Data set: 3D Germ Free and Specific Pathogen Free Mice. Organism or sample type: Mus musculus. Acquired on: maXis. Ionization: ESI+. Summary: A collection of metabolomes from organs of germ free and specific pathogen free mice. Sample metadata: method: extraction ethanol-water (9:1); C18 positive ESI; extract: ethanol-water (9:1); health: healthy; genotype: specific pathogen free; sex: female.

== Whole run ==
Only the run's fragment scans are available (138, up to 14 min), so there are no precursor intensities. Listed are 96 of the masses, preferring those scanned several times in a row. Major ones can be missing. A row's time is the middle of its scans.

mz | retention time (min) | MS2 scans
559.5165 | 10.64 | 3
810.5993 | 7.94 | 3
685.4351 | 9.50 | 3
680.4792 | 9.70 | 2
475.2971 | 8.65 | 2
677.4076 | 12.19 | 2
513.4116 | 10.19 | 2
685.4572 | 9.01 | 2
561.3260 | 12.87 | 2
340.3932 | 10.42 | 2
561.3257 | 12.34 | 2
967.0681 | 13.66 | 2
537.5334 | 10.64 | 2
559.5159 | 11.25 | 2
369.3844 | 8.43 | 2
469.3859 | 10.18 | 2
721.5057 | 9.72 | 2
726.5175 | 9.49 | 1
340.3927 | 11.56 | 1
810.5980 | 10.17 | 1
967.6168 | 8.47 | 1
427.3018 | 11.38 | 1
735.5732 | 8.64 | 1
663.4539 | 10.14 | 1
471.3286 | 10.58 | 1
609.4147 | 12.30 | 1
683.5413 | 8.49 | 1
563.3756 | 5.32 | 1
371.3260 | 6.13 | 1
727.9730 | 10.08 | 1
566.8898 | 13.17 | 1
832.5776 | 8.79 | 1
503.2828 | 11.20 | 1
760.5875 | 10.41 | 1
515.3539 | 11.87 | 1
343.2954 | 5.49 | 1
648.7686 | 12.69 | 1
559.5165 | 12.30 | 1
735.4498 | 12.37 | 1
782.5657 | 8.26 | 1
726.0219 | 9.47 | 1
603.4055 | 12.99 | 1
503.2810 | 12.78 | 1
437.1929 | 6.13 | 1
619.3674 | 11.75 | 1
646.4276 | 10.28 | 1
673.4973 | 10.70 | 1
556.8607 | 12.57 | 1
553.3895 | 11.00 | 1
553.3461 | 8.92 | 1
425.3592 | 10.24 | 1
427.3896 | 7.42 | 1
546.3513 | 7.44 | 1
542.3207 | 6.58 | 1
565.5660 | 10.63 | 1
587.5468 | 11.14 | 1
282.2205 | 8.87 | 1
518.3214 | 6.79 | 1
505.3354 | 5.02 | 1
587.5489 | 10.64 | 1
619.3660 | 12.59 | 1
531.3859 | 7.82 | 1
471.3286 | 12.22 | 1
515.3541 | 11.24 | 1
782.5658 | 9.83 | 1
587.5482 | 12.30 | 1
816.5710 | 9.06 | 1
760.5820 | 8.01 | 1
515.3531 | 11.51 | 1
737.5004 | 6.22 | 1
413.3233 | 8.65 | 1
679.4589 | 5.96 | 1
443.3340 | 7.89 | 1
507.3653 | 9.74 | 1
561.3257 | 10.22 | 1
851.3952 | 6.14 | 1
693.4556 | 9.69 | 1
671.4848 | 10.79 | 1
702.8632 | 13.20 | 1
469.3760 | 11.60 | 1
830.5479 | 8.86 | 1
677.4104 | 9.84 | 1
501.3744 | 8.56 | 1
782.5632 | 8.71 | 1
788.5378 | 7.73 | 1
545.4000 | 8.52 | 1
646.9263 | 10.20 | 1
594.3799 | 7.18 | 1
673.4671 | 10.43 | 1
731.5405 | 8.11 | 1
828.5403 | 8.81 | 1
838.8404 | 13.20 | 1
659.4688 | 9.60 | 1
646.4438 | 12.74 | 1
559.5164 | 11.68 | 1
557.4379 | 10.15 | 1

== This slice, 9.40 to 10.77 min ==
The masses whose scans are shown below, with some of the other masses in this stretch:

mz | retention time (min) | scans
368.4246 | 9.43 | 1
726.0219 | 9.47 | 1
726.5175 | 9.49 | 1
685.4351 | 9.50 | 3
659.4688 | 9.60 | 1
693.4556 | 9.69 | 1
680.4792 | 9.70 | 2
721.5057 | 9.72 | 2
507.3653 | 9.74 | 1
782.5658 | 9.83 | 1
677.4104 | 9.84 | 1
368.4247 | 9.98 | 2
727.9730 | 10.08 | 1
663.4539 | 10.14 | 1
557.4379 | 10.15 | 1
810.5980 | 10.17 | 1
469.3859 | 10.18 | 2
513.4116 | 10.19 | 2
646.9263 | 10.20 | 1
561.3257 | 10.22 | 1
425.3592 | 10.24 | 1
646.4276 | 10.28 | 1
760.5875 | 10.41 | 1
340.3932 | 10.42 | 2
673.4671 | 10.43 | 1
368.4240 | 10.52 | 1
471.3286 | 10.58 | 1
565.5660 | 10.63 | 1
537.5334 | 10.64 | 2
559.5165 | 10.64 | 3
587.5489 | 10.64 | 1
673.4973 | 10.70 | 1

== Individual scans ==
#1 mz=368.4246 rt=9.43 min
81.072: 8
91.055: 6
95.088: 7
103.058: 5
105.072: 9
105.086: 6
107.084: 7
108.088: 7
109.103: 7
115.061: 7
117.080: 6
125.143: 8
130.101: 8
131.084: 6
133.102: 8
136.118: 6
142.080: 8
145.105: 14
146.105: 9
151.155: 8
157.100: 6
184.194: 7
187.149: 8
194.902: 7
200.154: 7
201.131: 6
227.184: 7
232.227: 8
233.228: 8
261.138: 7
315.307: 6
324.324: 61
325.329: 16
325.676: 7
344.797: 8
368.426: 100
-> Tentative composition C25H54N+.

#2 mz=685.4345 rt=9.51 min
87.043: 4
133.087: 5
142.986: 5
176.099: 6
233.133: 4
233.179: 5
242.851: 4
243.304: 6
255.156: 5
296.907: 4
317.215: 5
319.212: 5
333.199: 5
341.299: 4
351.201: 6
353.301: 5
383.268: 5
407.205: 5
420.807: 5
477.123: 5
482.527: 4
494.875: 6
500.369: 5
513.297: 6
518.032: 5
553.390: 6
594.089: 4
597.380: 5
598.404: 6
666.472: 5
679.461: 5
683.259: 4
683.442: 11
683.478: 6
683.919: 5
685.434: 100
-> Ion formula C42H63NaO4P+; adduct and structure open. This ion alone may not settle the call.

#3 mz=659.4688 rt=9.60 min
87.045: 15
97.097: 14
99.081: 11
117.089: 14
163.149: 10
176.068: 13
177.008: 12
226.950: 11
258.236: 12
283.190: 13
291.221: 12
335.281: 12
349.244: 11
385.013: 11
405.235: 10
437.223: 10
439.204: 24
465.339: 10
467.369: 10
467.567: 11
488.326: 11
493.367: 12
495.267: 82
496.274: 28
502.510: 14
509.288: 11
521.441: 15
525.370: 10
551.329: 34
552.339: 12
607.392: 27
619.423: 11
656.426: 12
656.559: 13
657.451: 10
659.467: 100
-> Tentative composition C34H68NaO10+. This ion alone may not settle the call. Much of the strong signal is not assigned to this ion.

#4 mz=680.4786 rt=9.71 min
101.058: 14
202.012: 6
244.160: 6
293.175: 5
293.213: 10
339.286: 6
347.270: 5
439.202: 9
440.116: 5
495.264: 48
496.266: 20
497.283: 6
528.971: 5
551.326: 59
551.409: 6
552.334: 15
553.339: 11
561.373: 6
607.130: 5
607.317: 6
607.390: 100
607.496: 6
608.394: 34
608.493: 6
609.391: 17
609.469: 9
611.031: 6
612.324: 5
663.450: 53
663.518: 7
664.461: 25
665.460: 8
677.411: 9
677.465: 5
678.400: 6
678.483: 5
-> [M+NH4]+ of C42H63O4P, probably Tris(2,4-di-tert-butylphenyl)phosphate, CC(C)(C)c1ccc(OP(=O)(Oc2ccc(C(C)(C)C)cc2C(C)(C)C)Oc2ccc(C(C)(C)C)cc2C(C)(C)C)c(C(C)(C)C)c1. Likely class: Organic phosphoric acids and derivatives.
Candidates for C42H63O4P [M+NH4]+, with the chance of each:
- 82% Tris(2,4-di-tert-butylphenyl)phosphate, CC(C)(C)c1ccc(OP(=O)(Oc2ccc(C(C)(C)C)cc2C(C)(C)C)Oc2ccc(C(C)(C)C)cc2C(C)(C)C)c(C(C)(C)C)c1
- 18% other
Assigned peaks:
- 664.461: C42H65O4P+•
- 663.450: C42H64O4P+ loss of NH3
- 609.391: C37H56NO4P+•
- 607.390: C38H56O4P+ loss of C4H11N
- 552.334: C34H49O4P+•
- 551.326: C34H48O4P+ loss of C8H19N
- 497.283: C30H42O4P+ loss of C12H25N
- 495.264: C30H40O4P+ loss of C12H27N
- 439.202: C26H32O4P+
- 347.270: C19H40O3P+

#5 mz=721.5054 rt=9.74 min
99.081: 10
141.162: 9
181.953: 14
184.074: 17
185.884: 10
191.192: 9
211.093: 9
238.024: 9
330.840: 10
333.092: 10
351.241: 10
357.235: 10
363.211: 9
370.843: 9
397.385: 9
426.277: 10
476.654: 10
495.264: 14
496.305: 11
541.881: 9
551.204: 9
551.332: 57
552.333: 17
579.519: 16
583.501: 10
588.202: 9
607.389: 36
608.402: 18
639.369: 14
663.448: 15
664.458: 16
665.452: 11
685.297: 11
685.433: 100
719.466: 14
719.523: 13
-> Tentative composition C44H70N2O4P+. This ion alone may not settle the call.

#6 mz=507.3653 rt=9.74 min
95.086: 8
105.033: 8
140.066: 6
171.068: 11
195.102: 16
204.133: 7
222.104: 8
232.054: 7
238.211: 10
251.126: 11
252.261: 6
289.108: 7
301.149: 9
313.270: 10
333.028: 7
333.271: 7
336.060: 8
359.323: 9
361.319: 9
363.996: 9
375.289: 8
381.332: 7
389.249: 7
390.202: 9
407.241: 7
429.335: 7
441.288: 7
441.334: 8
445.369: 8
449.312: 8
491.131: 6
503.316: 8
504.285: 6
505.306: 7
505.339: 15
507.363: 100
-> Tentative composition C28H52NaO6+. The call may need more than this one scan.

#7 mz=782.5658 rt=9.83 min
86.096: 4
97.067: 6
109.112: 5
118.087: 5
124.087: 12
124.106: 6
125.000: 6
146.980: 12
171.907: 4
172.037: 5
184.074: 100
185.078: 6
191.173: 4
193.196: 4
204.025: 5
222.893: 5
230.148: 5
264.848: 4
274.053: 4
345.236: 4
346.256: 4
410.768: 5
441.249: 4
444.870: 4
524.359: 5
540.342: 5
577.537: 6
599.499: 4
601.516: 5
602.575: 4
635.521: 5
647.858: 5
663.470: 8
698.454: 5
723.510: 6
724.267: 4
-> Ion C44H81NO8P+, likely [M+H]+ of C44H80NO8P; structure open. Likely class: Glycerophospholipids.
Assigned peaks:
- 602.575: C36H76NO5+ loss of C8H5O3P
- 601.516: C39H69O4+ loss of C5H12NO4P
- 577.537: C41H69O+
- 540.342: C29H51NO6P+
- 193.196: C14H25+
- 184.074: C5H15NO4P+
- 172.037: C3H11NO5P+
- 125.000: C2H6O4P+
- 118.087: C5H12NO2+
- 86.096: C5H12N+

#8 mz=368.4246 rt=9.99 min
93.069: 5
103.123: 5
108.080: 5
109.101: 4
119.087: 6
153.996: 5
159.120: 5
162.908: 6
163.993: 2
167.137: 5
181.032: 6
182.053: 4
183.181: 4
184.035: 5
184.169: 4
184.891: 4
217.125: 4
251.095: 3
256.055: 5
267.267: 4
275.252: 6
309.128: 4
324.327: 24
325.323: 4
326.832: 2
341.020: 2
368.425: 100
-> Tentative composition C25H54N+.

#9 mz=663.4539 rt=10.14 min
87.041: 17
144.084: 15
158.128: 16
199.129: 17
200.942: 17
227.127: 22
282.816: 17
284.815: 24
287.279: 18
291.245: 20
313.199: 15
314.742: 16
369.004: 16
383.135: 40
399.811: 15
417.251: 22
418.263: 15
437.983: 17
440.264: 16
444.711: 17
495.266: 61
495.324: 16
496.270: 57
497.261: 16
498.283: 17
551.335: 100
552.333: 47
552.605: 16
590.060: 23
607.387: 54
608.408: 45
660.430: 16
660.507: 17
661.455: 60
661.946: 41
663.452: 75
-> Tentative composition C42H64O4P+. Much of the strong signal is not assigned to this ion.

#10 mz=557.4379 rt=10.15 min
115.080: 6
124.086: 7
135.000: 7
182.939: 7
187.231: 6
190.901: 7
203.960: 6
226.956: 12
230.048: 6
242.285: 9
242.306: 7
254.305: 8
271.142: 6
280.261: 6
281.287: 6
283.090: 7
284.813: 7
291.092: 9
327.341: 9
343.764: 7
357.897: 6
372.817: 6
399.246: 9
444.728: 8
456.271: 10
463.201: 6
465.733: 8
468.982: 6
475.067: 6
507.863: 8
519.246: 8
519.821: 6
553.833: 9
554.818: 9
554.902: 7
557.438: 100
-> Tentative composition C30H62NaO7+. This ion alone may not settle the call.

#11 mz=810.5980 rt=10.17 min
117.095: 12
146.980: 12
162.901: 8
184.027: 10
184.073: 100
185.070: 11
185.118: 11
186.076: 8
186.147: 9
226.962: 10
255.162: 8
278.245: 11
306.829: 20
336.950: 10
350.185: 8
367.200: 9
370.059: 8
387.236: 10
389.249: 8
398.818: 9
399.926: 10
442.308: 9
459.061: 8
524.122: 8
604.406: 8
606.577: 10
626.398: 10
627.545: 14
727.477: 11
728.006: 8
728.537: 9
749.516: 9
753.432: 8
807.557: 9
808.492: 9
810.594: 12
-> Likely the lipid PC 38:4 (C46H84NO8P, [M+H]+).
Assigned peaks:
- 810.594: C46H85NO8P+ (precursor)
- 728.537: C44H75NO5P+
- 627.545: C38H76O4P+ loss of C8H9NO4
- 389.249: C27H33O2+
- 185.118: C10H17O3+
- 184.073: C5H15NO4P+

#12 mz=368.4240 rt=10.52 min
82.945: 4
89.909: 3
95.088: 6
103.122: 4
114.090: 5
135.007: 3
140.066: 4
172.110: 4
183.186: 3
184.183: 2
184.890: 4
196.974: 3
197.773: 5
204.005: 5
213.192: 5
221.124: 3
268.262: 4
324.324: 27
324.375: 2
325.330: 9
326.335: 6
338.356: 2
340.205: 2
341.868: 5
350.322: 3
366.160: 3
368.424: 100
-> Tentative composition C25H54N+. This scan alone may not settle the call.

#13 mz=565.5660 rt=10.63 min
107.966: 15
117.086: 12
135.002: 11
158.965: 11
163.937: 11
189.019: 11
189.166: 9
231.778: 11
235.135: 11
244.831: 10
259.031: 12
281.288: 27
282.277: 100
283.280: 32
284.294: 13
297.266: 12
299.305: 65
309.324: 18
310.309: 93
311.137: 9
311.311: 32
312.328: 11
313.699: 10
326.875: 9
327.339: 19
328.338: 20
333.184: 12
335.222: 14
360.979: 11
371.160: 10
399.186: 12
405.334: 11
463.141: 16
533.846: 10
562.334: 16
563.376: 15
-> Tentative composition C36H73N2O2+.

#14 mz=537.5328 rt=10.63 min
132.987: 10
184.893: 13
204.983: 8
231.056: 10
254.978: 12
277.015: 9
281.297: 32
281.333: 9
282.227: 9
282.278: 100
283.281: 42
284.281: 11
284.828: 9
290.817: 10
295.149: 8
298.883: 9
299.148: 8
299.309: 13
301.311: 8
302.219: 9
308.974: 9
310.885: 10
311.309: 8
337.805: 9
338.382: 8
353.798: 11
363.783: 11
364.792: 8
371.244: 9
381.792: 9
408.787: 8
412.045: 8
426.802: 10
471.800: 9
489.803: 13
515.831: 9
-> Tentative composition C34H69N2O2+.

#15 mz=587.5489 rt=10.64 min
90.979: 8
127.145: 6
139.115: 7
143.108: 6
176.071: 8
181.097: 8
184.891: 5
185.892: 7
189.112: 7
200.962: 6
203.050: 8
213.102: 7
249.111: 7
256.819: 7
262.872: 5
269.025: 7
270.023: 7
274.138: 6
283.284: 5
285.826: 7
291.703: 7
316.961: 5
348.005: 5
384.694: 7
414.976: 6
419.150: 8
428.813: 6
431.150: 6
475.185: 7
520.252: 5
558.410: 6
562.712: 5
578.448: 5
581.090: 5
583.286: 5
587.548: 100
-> Tentative composition C36H72N2NaO2+. This ion alone may not settle the call.

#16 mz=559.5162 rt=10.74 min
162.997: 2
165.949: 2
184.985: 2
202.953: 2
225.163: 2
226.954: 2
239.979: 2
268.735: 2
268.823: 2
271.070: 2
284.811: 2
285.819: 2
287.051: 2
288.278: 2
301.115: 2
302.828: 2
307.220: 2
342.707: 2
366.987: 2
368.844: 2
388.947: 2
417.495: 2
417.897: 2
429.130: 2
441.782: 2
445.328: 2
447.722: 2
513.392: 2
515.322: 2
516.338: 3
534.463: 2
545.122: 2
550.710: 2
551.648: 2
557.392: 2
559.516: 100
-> Tentative composition C34H68N2NaO2+. This ion alone may not settle the call.

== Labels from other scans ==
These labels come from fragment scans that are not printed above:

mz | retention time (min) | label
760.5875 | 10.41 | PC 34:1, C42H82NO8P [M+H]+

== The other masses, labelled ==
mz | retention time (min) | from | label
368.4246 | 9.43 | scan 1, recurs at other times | tentatively C25H54N+ (perhaps background, or a peak's tail)
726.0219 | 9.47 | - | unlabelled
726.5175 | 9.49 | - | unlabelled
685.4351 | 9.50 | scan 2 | probably C42H63NaO4P+
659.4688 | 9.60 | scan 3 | tentatively C34H68NaO10+ (the spectrum may be mixed)
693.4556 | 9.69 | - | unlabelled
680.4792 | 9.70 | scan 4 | likely Tris(2,4-di-tert-butylphenyl)phosphate, C42H63O4P [M+NH4]+, usually a lab contaminant
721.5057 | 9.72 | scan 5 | tentatively C44H70N2O4P+
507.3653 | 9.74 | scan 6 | tentatively C28H52NaO6+
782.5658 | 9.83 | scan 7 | probably C44H80NO8P [M+H]+
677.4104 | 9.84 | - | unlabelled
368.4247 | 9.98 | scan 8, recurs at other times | tentatively C25H54N+ (perhaps background, or a peak's tail)
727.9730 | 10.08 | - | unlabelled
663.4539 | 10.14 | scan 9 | tentatively C42H64O4P+ (the spectrum may be mixed)
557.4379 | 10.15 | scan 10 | tentatively C30H62NaO7+
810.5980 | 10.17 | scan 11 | likely PC 38:4, C46H84NO8P [M+H]+
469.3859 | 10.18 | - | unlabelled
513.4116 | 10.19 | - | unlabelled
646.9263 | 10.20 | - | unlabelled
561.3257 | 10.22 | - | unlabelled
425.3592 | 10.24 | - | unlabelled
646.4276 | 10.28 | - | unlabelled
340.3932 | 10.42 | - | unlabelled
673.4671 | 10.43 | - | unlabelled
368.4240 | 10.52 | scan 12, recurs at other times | tentatively C25H54N+ (perhaps background, or a peak's tail)
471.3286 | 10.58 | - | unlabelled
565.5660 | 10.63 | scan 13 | tentatively C36H73N2O2+
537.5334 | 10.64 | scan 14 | tentatively C34H69N2O2+
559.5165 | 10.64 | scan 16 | tentatively C34H68N2NaO2+
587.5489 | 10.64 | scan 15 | tentatively C36H72N2NaO2+
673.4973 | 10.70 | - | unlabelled